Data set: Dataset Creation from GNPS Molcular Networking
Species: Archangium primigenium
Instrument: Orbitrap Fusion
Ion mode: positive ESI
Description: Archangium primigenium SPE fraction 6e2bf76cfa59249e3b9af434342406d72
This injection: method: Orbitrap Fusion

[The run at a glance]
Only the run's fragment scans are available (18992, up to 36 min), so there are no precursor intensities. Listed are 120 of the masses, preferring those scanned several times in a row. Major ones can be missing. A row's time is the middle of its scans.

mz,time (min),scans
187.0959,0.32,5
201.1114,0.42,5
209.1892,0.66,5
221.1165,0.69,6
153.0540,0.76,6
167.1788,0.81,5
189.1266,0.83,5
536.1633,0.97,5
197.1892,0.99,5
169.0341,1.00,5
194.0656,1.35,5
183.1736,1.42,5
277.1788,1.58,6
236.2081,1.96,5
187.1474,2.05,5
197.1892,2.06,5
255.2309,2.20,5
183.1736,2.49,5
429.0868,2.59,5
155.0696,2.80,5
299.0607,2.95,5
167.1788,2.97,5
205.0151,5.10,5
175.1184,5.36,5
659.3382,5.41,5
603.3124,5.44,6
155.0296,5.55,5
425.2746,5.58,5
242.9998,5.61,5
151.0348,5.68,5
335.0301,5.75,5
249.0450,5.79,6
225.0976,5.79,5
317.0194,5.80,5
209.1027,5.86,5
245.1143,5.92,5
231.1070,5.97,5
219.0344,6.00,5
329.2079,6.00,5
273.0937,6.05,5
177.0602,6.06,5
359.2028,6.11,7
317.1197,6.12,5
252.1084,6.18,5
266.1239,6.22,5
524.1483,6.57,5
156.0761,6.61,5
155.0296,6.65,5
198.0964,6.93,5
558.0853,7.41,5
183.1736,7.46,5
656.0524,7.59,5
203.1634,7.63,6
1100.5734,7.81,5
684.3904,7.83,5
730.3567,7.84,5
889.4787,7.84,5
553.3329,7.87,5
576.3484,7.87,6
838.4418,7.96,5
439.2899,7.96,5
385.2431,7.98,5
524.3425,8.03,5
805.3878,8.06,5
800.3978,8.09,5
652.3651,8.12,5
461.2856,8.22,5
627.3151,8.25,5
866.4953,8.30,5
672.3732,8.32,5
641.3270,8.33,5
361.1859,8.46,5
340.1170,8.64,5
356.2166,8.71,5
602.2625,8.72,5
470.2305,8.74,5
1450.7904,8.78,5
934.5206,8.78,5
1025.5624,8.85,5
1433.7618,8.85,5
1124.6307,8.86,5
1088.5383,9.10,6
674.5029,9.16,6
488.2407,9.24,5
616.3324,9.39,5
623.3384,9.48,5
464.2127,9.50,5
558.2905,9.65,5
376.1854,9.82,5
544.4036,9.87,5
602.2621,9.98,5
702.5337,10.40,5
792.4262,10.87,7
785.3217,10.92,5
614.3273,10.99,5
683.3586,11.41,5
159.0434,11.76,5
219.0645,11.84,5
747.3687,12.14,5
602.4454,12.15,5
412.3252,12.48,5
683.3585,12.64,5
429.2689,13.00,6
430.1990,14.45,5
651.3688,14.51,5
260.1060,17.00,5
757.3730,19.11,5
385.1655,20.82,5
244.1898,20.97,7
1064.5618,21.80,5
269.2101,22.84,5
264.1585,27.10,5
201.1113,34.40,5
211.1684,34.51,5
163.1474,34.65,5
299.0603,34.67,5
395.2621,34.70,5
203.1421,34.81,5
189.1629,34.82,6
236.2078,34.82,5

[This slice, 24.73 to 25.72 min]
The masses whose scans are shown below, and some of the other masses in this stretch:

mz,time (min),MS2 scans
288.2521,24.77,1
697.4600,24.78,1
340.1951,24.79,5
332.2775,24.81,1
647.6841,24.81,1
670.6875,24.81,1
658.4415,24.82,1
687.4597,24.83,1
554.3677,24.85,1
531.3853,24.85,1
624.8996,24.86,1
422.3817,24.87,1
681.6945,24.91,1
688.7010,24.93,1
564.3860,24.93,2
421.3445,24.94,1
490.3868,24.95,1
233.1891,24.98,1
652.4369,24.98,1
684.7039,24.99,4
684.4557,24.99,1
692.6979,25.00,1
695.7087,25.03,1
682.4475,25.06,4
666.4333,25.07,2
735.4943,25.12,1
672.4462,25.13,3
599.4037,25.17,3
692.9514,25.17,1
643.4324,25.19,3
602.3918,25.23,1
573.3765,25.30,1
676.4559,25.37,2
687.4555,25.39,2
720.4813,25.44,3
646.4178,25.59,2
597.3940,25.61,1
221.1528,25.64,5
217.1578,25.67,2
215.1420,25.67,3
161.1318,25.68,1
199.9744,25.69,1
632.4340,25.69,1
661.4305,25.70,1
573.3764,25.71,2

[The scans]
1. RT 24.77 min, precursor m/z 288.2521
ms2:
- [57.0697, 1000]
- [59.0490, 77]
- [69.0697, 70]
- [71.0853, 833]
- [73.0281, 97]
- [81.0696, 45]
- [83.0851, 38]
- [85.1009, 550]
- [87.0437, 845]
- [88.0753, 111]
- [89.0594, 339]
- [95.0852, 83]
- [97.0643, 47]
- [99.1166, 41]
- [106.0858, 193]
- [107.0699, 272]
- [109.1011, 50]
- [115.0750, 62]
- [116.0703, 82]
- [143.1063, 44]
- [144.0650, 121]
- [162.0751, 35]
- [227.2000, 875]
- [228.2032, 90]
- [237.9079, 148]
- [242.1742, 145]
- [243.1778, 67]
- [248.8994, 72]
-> Ion C16H34NO3+, likely [M+H]+ of C16H33NO3; structure open. Estimated probability 0.72.
Peak assignments: 227.2000 = C14H27O2+; 143.1063 = C8H15O2+; 116.0703 = C5H10NO2+; 115.0750 = C6H11O2+; 109.1011 = C8H13+; 107.0699 = C4H11O3+; 106.0858 = C4H12NO2+; 99.1166 = C7H15+; 97.0643 = C6H9O+; 95.0852 = C7H11+; 88.0753 = C4H10NO+; 87.0437 = C4H7O2+; 85.1009 = C6H13+; 81.0696 = C6H9+; 73.0281 = C3H5O2+; 71.0853 = C5H11+; 69.0697 = C5H9+; 59.0490 = C3H7O+; 57.0697 = C4H9+

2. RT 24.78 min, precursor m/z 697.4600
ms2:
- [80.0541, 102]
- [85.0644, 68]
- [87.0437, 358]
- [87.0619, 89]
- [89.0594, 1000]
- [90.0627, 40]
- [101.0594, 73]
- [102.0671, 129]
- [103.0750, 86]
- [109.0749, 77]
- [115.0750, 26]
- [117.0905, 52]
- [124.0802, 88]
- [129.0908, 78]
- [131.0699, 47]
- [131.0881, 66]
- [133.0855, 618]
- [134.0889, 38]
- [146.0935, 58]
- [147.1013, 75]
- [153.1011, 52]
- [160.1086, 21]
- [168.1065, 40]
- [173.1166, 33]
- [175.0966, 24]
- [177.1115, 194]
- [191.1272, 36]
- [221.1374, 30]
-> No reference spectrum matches. Tentative formulas, best first: C37H65N2O10+ 0.22. Fragments with one fitting formula: 147.1013 C7H15O3+, 133.0855 C6H13O3+, 129.0908 C7H13O2+, 117.0905 C6H13O2+, 103.0750 C5H11O2+, 101.0594 C5H9O2+, 89.0594 C4H9O2+, 87.0437 C4H7O2+, 85.0644 C5H9O+. Possible markers: 133.0855 (polyethylene glycol unit), 89.0594 (polyethylene glycol unit).

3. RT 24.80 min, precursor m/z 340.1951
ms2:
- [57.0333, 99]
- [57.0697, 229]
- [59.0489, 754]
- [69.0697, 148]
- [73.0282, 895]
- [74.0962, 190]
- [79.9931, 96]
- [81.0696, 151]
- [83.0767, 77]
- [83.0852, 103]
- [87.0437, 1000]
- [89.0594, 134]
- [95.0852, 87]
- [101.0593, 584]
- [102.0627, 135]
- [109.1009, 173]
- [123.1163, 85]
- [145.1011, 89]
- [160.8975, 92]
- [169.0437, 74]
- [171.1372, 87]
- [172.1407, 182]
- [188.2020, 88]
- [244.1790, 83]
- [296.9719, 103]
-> Ion C14H30NO8+, likely [M+NH4]+ of C14H26O8; structure open. Estimated probability 0.85.
Peak assignments: 171.1372 = C10H19O2+; 145.1011 = C11H13+; 123.1163 = C9H15+; 109.1009 = C8H13+; 101.0593 = C5H9O2+; 95.0852 = C7H11+; 89.0594 = C4H9O2+; 87.0437 = C4H7O2+; 83.0852 = C6H11+; 81.0696 = C6H9+; 73.0282 = C3H5O2+; 69.0697 = C5H9+; 59.0489 = C3H7O+; 57.0697 = C4H9+; 57.0333 = C3H5O+

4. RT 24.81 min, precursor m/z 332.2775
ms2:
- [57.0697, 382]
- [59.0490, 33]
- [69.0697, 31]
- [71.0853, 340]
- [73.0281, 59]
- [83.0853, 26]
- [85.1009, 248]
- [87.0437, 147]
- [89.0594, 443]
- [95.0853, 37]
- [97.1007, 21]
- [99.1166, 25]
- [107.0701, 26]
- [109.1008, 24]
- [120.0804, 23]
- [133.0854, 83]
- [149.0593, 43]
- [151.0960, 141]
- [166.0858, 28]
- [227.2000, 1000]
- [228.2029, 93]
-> Ion formula probably C18H38NO4+. Estimated probability 0.55.
Peak assignments: 227.2000 = C14H27O2+; 151.0960 = C6H15O4+; 87.0437 = C4H7O2+; 85.1009 = C6H13+; 73.0281 = C3H5O2+; 71.0853 = C5H11+; 57.0697 = C4H9+

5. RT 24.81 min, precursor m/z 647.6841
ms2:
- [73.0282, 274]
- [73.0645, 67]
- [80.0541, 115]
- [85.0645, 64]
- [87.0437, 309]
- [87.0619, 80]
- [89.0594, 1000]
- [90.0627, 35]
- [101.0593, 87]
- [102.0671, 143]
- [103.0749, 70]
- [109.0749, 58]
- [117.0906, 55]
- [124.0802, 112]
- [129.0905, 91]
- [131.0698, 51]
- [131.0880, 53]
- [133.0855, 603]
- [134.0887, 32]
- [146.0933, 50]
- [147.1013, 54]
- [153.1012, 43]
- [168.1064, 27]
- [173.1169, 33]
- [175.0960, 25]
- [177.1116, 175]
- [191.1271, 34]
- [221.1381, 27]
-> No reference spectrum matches. No formula scored well. Fragments with one fitting formula: 147.1013 C7H15O3+, 133.0855 C6H13O3+, 131.0698 C6H11O3+, 129.0905 C7H13O2+, 117.0906 C6H13O2+, 103.0749 C5H11O2+, 101.0593 C5H9O2+, 89.0594 C4H9O2+, 87.0437 C4H7O2+, 85.0645 C5H9O+, 73.0645 C4H9O+, 73.0282 C3H5O2+. Possible markers: 133.0855 (polyethylene glycol unit), 89.0594 (polyethylene glycol unit).

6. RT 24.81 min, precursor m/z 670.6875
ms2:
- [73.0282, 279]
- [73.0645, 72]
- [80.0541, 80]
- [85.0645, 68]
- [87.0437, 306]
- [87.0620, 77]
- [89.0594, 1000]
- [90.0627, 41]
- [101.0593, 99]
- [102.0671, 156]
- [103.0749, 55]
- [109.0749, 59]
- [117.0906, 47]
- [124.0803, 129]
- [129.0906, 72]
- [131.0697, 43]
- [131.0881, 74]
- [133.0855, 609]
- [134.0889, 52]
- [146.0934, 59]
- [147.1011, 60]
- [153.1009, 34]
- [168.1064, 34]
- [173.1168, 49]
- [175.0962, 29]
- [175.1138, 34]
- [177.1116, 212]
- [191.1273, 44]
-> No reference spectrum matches. No formula scored well. Fragments with one fitting formula: 147.1011 C7H15O3+, 133.0855 C6H13O3+, 129.0906 C7H13O2+, 103.0749 C5H11O2+, 101.0593 C5H9O2+, 89.0594 C4H9O2+, 87.0437 C4H7O2+, 85.0645 C5H9O+, 73.0645 C4H9O+, 73.0282 C3H5O2+. Possible markers: 133.0855 (polyethylene glycol unit), 89.0594 (polyethylene glycol unit).

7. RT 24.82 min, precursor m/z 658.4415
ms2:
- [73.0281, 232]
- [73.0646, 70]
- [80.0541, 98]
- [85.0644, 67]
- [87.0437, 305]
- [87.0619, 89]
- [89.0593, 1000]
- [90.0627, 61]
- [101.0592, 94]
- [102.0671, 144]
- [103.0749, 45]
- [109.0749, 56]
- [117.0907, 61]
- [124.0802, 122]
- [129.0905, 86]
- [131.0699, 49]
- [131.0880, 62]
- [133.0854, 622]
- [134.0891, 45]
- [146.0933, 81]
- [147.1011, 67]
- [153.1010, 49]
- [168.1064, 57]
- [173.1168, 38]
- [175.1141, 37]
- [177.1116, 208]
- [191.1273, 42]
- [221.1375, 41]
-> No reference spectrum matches. Tentative formulas, best first: C35H65NO8P+ 0.58. If right, neutral C35H64NO8P, [M+H]+. Assuming C35H65NO8P+: assigned product ions: 191.1273 C9H19O4+, 147.1011 C7H15O3+, 131.0699 C6H11O3+, 129.0905 C7H13O2+, 117.0907 C6H13O2+, 103.0749 C5H11O2+, 101.0592 C5H9O2+, 87.0437 C4H7O2+, 85.0644 C5H9O+, 73.0646 C4H9O+, 73.0281 C3H5O2+.

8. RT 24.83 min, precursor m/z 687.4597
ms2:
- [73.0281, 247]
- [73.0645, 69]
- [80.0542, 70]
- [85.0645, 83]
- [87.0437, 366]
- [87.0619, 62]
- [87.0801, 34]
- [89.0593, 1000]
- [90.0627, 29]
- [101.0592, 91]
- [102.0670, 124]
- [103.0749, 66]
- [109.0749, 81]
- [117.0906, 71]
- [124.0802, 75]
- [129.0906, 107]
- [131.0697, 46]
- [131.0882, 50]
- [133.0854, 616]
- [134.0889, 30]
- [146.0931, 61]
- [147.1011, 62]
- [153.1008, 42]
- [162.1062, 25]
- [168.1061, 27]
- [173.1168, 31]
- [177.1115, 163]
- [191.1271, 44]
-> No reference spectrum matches. No formula scored well. Fragments with one fitting formula: 147.1011 C7H15O3+, 133.0854 C6H13O3+, 129.0906 C7H13O2+, 117.0906 C6H13O2+, 103.0749 C5H11O2+, 101.0592 C5H9O2+, 89.0593 C4H9O2+, 87.0437 C4H7O2+, 85.0645 C5H9O+, 73.0645 C4H9O+, 73.0281 C3H5O2+. Possible markers: 133.0854 (polyethylene glycol unit), 89.0593 (polyethylene glycol unit).

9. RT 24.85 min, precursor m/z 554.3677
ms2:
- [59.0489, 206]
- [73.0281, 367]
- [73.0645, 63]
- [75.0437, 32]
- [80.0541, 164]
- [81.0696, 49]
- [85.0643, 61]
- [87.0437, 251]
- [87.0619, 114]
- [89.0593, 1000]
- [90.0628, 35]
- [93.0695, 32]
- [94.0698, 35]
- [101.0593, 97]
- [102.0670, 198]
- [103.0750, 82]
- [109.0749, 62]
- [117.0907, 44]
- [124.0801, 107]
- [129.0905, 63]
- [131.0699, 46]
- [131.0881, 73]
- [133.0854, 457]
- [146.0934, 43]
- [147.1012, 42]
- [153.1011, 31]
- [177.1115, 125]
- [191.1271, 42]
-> Ion formula probably C30H52NO8+. Estimated probability 0.53.
Peak assignments: 191.1271 = C9H19O4+; 147.1012 = C7H15O3+; 131.0699 = C6H11O3+; 129.0905 = C7H13O2+; 117.0907 = C6H13O2+; 103.0750 = C5H11O2+; 101.0593 = C5H9O2+; 87.0437 = C4H7O2+; 85.0643 = C5H9O+; 81.0696 = C6H9+; 73.0645 = C4H9O+; 73.0281 = C3H5O2+; 59.0489 = C3H7O+

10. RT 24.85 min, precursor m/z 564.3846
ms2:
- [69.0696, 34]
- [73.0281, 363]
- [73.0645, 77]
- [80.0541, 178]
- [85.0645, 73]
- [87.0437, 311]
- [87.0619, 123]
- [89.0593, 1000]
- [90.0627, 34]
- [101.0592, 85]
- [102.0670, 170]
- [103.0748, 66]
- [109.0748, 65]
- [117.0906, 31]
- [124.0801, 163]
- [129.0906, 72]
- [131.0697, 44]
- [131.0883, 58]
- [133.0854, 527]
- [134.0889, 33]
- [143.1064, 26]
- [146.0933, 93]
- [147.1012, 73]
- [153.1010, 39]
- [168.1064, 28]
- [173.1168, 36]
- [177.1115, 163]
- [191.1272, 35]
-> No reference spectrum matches. Tentative formulas, best first: C30H55NNaO7+ 0.10. Fragments with one fitting formula: 147.1012 C7H15O3+, 133.0854 C6H13O3+, 129.0906 C7H13O2+, 103.0748 C5H11O2+, 101.0592 C5H9O2+, 89.0593 C4H9O2+, 87.0437 C4H7O2+, 85.0645 C5H9O+, 73.0645 C4H9O+, 73.0281 C3H5O2+. Possible markers: 133.0854 (polyethylene glycol unit), 89.0593 (polyethylene glycol unit).

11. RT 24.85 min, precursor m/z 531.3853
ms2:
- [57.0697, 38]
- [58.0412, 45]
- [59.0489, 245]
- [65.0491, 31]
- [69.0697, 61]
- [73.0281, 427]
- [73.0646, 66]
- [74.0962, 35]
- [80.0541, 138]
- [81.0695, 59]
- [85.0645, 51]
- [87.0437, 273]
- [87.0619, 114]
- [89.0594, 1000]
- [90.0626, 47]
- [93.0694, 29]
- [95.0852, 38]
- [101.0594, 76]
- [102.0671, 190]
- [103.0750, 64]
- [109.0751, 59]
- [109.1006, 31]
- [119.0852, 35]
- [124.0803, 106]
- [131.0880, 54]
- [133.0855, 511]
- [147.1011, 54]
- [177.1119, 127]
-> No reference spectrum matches. No formula scored well. Fragments with one fitting formula: 147.1011 C7H15O3+, 133.0855 C6H13O3+, 109.0751 C6H9N2+, 103.0750 C5H11O2+, 101.0594 C5H9O2+, 89.0594 C4H9O2+, 87.0437 C4H7O2+, 85.0645 C5H9O+, 81.0695 C6H9+, 73.0646 C4H9O+, 73.0281 C3H5O2+, 69.0697 C5H9+, 59.0489 C3H7O+. Possible markers: 133.0855 (polyethylene glycol unit), 89.0594 (polyethylene glycol unit).

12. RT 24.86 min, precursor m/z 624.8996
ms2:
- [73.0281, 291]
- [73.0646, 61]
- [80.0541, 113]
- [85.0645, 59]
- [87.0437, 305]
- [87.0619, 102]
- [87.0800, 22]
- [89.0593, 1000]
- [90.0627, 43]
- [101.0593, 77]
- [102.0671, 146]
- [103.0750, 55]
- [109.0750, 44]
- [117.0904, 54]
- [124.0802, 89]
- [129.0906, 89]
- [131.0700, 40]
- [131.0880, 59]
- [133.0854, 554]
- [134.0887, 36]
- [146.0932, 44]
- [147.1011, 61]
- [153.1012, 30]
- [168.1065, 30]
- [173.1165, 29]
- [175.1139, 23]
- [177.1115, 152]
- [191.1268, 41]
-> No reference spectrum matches. No formula scored well. Fragments with one fitting formula: 147.1011 C7H15O3+, 133.0854 C6H13O3+, 129.0906 C7H13O2+, 117.0904 C6H13O2+, 103.0750 C5H11O2+, 101.0593 C5H9O2+, 89.0593 C4H9O2+, 87.0437 C4H7O2+, 85.0645 C5H9O+, 73.0646 C4H9O+, 73.0281 C3H5O2+. Possible markers: 133.0854 (polyethylene glycol unit), 89.0593 (polyethylene glycol unit).

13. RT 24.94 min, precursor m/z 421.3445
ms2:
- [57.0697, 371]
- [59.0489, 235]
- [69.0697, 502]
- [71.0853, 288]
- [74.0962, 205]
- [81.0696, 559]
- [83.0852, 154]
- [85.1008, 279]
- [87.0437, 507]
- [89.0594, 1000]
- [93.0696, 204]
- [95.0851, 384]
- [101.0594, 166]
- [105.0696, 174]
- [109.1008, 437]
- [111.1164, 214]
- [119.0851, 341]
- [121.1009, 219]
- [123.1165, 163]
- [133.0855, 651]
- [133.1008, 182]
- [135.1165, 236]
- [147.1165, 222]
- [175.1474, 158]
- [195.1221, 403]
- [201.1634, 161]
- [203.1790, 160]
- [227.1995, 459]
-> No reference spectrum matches. No formula scored well. Fragments with one fitting formula: 147.1165 C11H15+, 135.1165 C10H15+, 133.1008 C10H13+, 133.0855 C6H13O3+, 123.1165 C9H15+, 121.1009 C9H13+, 119.0851 C9H11+, 111.1164 C8H15+, 109.1008 C8H13+, 105.0696 C8H9+, 101.0594 C5H9O2+, 95.0851 C7H11+, 93.0696 C7H9+, 89.0594 C4H9O2+, 87.0437 C4H7O2+, 85.1008 C6H13+, 83.0852 C6H11+, 81.0696 C6H9+, 74.0962 C4H12N+, 71.0853 C5H11+, 69.0697 C5H9+, 59.0489 C3H7O+, 57.0697 C4H9+. Possible markers: 133.0855 (polyethylene glycol unit), 89.0594 (polyethylene glycol unit).

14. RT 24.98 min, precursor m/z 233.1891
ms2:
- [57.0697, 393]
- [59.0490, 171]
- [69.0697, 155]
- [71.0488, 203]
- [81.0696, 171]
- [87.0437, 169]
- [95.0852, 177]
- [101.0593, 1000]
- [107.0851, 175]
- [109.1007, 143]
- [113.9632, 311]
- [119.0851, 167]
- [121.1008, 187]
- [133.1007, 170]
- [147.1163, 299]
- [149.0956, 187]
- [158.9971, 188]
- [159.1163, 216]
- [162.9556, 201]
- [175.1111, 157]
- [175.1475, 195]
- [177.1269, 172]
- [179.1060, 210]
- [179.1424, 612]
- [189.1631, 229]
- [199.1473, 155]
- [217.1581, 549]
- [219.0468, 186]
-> Ion formula probably C16H25O+. Estimated probability 0.88.
Peak assignments: 217.1581 = C15H21O+; 199.1473 = C15H19+; 189.1631 = C14H21+; 179.1424 = C12H19O+; 177.1269 = C12H17O+; 175.1475 = C13H19+; 175.1111 = C12H15O+; 159.1163 = C12H15+; 149.0956 = C10H13O+; 147.1163 = C11H15+; 133.1007 = C10H13+; 121.1008 = C9H13+; 119.0851 = C9H11+; 109.1007 = C8H13+; 107.0851 = C8H11+; 95.0852 = C7H11+; 81.0696 = C6H9+; 71.0488 = C4H7O+; 69.0697 = C5H9+; 59.0490 = C3H7O+; 57.0697 = C4H9+

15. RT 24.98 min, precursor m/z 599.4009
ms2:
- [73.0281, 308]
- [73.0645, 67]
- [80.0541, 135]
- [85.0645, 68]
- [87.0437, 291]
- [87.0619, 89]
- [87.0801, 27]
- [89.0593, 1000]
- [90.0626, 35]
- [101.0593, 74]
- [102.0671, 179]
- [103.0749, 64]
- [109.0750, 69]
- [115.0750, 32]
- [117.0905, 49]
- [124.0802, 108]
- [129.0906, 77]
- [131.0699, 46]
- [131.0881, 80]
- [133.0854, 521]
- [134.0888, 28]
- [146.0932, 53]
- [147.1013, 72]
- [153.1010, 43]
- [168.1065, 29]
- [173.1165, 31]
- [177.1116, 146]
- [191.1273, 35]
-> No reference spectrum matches. No formula scored well. Fragments with one fitting formula: 147.1013 C7H15O3+, 133.0854 C6H13O3+, 129.0906 C7H13O2+, 103.0749 C5H11O2+, 101.0593 C5H9O2+, 89.0593 C4H9O2+, 87.0437 C4H7O2+, 85.0645 C5H9O+, 73.0645 C4H9O+, 73.0281 C3H5O2+. Possible markers: 133.0854 (polyethylene glycol unit), 89.0593 (polyethylene glycol unit).

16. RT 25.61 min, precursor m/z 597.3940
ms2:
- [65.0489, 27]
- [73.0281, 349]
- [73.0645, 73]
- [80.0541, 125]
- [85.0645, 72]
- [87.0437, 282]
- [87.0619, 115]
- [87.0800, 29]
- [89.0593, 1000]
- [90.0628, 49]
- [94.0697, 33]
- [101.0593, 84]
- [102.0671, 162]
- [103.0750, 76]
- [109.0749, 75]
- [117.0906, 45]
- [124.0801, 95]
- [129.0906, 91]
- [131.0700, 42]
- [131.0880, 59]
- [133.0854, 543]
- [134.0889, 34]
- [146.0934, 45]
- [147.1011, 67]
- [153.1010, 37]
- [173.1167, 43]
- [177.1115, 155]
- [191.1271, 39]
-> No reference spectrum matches. No formula scored well. Fragments with one fitting formula: 147.1011 C7H15O3+, 133.0854 C6H13O3+, 129.0906 C7H13O2+, 103.0750 C5H11O2+, 101.0593 C5H9O2+, 89.0593 C4H9O2+, 87.0437 C4H7O2+, 85.0645 C5H9O+, 73.0645 C4H9O+, 73.0281 C3H5O2+. Possible markers: 133.0854 (polyethylene glycol unit), 89.0593 (polyethylene glycol unit).

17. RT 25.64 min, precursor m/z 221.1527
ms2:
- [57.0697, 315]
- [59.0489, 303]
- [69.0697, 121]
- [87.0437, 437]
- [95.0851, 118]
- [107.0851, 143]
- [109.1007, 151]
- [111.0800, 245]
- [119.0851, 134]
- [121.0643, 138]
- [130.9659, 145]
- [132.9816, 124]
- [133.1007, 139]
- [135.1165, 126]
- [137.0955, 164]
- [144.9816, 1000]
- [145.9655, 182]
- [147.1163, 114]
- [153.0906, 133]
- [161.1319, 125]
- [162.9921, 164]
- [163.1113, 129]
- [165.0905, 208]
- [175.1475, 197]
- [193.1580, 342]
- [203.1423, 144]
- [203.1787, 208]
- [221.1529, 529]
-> Ion C14H21O2+, likely [M+H]+ of C14H20O2; structure open. Estimated probability 0.90.
Peak assignments: 221.1529 = C14H21O2+ (precursor); 203.1423 = C14H19O+; 193.1580 = C13H21O+; 175.1475 = C13H19+; 165.0905 = C10H13O2+; 163.1113 = C11H15O+; 161.1319 = C12H17+; 153.0906 = C9H13O2+; 147.1163 = C11H15+; 137.0955 = C9H13O+; 135.1165 = C10H15+; 133.1007 = C10H13+; 121.0643 = C8H9O+; 119.0851 = C9H11+; 111.0800 = C7H11O+; 109.1007 = C8H13+; 107.0851 = C8H11+; 95.0851 = C7H11+; 87.0437 = C4H7O2+; 69.0697 = C5H9+; 59.0489 = C3H7O+; 57.0697 = C4H9+

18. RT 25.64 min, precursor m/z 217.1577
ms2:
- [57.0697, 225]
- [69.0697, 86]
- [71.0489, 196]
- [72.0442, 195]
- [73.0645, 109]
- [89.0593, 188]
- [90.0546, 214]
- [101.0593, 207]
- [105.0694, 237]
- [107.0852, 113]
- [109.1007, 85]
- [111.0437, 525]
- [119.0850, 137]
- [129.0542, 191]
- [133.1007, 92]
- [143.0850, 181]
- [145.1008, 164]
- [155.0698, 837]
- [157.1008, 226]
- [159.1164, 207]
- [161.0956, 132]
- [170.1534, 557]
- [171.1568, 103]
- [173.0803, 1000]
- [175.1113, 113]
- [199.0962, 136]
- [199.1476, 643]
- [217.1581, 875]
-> Ion formula probably C15H21O+.

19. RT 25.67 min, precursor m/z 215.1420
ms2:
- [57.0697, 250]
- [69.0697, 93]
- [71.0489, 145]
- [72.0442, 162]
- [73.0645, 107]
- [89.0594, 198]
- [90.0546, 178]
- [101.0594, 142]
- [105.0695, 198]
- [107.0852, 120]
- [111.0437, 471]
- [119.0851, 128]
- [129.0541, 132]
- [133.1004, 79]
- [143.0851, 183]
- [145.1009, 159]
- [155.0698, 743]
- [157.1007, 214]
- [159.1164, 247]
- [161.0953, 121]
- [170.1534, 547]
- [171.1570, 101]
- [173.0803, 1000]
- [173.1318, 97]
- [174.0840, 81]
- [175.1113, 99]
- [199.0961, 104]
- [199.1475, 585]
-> Composition C15H19O+; not identified further. This ion alone may not settle the call. Some main peaks are unassigned, so the spectrum may be mixed.

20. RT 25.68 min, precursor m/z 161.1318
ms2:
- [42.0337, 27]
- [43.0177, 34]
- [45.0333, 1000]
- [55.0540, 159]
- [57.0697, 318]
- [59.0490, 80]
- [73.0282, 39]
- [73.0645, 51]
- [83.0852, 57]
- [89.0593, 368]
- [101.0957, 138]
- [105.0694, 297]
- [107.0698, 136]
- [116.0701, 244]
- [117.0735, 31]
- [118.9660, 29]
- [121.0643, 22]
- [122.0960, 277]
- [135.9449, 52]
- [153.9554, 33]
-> Composition C12H17+; not identified further. This ion alone may not settle the call. Some main peaks are unassigned, so the spectrum may be mixed.

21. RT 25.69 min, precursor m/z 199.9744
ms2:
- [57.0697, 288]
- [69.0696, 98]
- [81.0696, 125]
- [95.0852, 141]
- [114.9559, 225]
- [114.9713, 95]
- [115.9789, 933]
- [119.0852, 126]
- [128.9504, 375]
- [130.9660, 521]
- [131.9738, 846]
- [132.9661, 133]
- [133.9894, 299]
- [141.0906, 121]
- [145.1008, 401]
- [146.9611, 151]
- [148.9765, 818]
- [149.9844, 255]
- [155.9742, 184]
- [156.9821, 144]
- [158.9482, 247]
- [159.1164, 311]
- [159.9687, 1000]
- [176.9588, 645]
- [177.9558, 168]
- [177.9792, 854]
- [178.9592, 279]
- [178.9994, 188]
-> Reads as inorganic or metal-containing ion. Estimated probability 0.80.

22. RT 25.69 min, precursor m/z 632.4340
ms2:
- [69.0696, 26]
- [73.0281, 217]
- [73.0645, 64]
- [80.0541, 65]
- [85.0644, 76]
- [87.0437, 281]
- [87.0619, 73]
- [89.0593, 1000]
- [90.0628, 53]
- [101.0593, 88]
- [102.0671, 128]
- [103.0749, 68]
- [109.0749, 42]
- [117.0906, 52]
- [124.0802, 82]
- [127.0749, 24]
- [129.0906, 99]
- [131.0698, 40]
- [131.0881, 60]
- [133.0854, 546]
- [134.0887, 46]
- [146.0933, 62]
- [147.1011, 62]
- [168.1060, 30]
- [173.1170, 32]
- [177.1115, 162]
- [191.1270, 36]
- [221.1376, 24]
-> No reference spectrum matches. Tentative formulas, best first: C33H62NO10+ 0.54. Assuming C33H62NO10+: fragment formulas: 177.1115 C8H17O4+, 147.1011 C7H15O3+, 133.0854 C6H13O3+, 131.0698 C6H11O3+, 129.0906 C7H13O2+, 117.0906 C6H13O2+, 103.0749 C5H11O2+, 101.0593 C5H9O2+, 89.0593 C4H9O2+, 87.0437 C4H7O2+, 85.0644 C5H9O+, 73.0645 C4H9O+, 73.0281 C3H5O2+.

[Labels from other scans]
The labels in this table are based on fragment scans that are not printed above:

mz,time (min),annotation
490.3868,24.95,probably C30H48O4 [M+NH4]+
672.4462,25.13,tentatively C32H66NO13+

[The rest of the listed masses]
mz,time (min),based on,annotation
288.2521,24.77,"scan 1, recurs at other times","probably C16H33NO3 [M+H]+ (perhaps background, or a peak's tail)"
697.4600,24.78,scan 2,unknown
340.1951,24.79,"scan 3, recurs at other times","probably C14H26O8 [M+NH4]+ (perhaps background, or a peak's tail)"
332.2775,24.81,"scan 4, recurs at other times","tentatively C18H38NO4+ (perhaps background, or a peak's tail)"
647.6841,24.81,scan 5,unknown
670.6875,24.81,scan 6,unknown
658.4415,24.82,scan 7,unknown
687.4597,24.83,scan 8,unknown
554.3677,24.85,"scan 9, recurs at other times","tentatively C30H52NO8+ (perhaps background, or a peak's tail)"
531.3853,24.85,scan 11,unknown
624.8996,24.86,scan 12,unknown
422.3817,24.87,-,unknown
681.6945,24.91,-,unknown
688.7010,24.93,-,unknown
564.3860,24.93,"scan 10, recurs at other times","unknown (perhaps background, or a peak's tail)"
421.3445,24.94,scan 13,unknown
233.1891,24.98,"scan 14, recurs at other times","tentatively C16H25O+ (perhaps background, or a peak's tail)"
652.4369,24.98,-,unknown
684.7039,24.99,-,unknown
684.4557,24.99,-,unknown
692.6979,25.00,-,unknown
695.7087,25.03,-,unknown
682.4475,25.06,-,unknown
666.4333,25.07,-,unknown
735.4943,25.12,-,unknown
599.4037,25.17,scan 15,unknown
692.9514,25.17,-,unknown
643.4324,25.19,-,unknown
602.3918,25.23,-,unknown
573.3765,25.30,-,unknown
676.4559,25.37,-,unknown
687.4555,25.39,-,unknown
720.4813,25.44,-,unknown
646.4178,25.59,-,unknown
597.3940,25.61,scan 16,unknown
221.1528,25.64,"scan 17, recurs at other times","probably C14H20O2 [M+H]+ (perhaps background, or a peak's tail)"
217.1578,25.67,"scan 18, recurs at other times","tentatively C15H21O+ (perhaps background, or a peak's tail)"
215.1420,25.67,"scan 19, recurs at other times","probably C15H19O+ (the spectrum may be mixed) (perhaps background, or a peak's tail)"
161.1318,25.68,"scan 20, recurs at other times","probably C12H17+ (the spectrum may be mixed) (perhaps background, or a peak's tail)"
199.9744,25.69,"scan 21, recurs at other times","probably an inorganic or metal-containing ion (perhaps background, or a peak's tail)"
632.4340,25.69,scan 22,unknown
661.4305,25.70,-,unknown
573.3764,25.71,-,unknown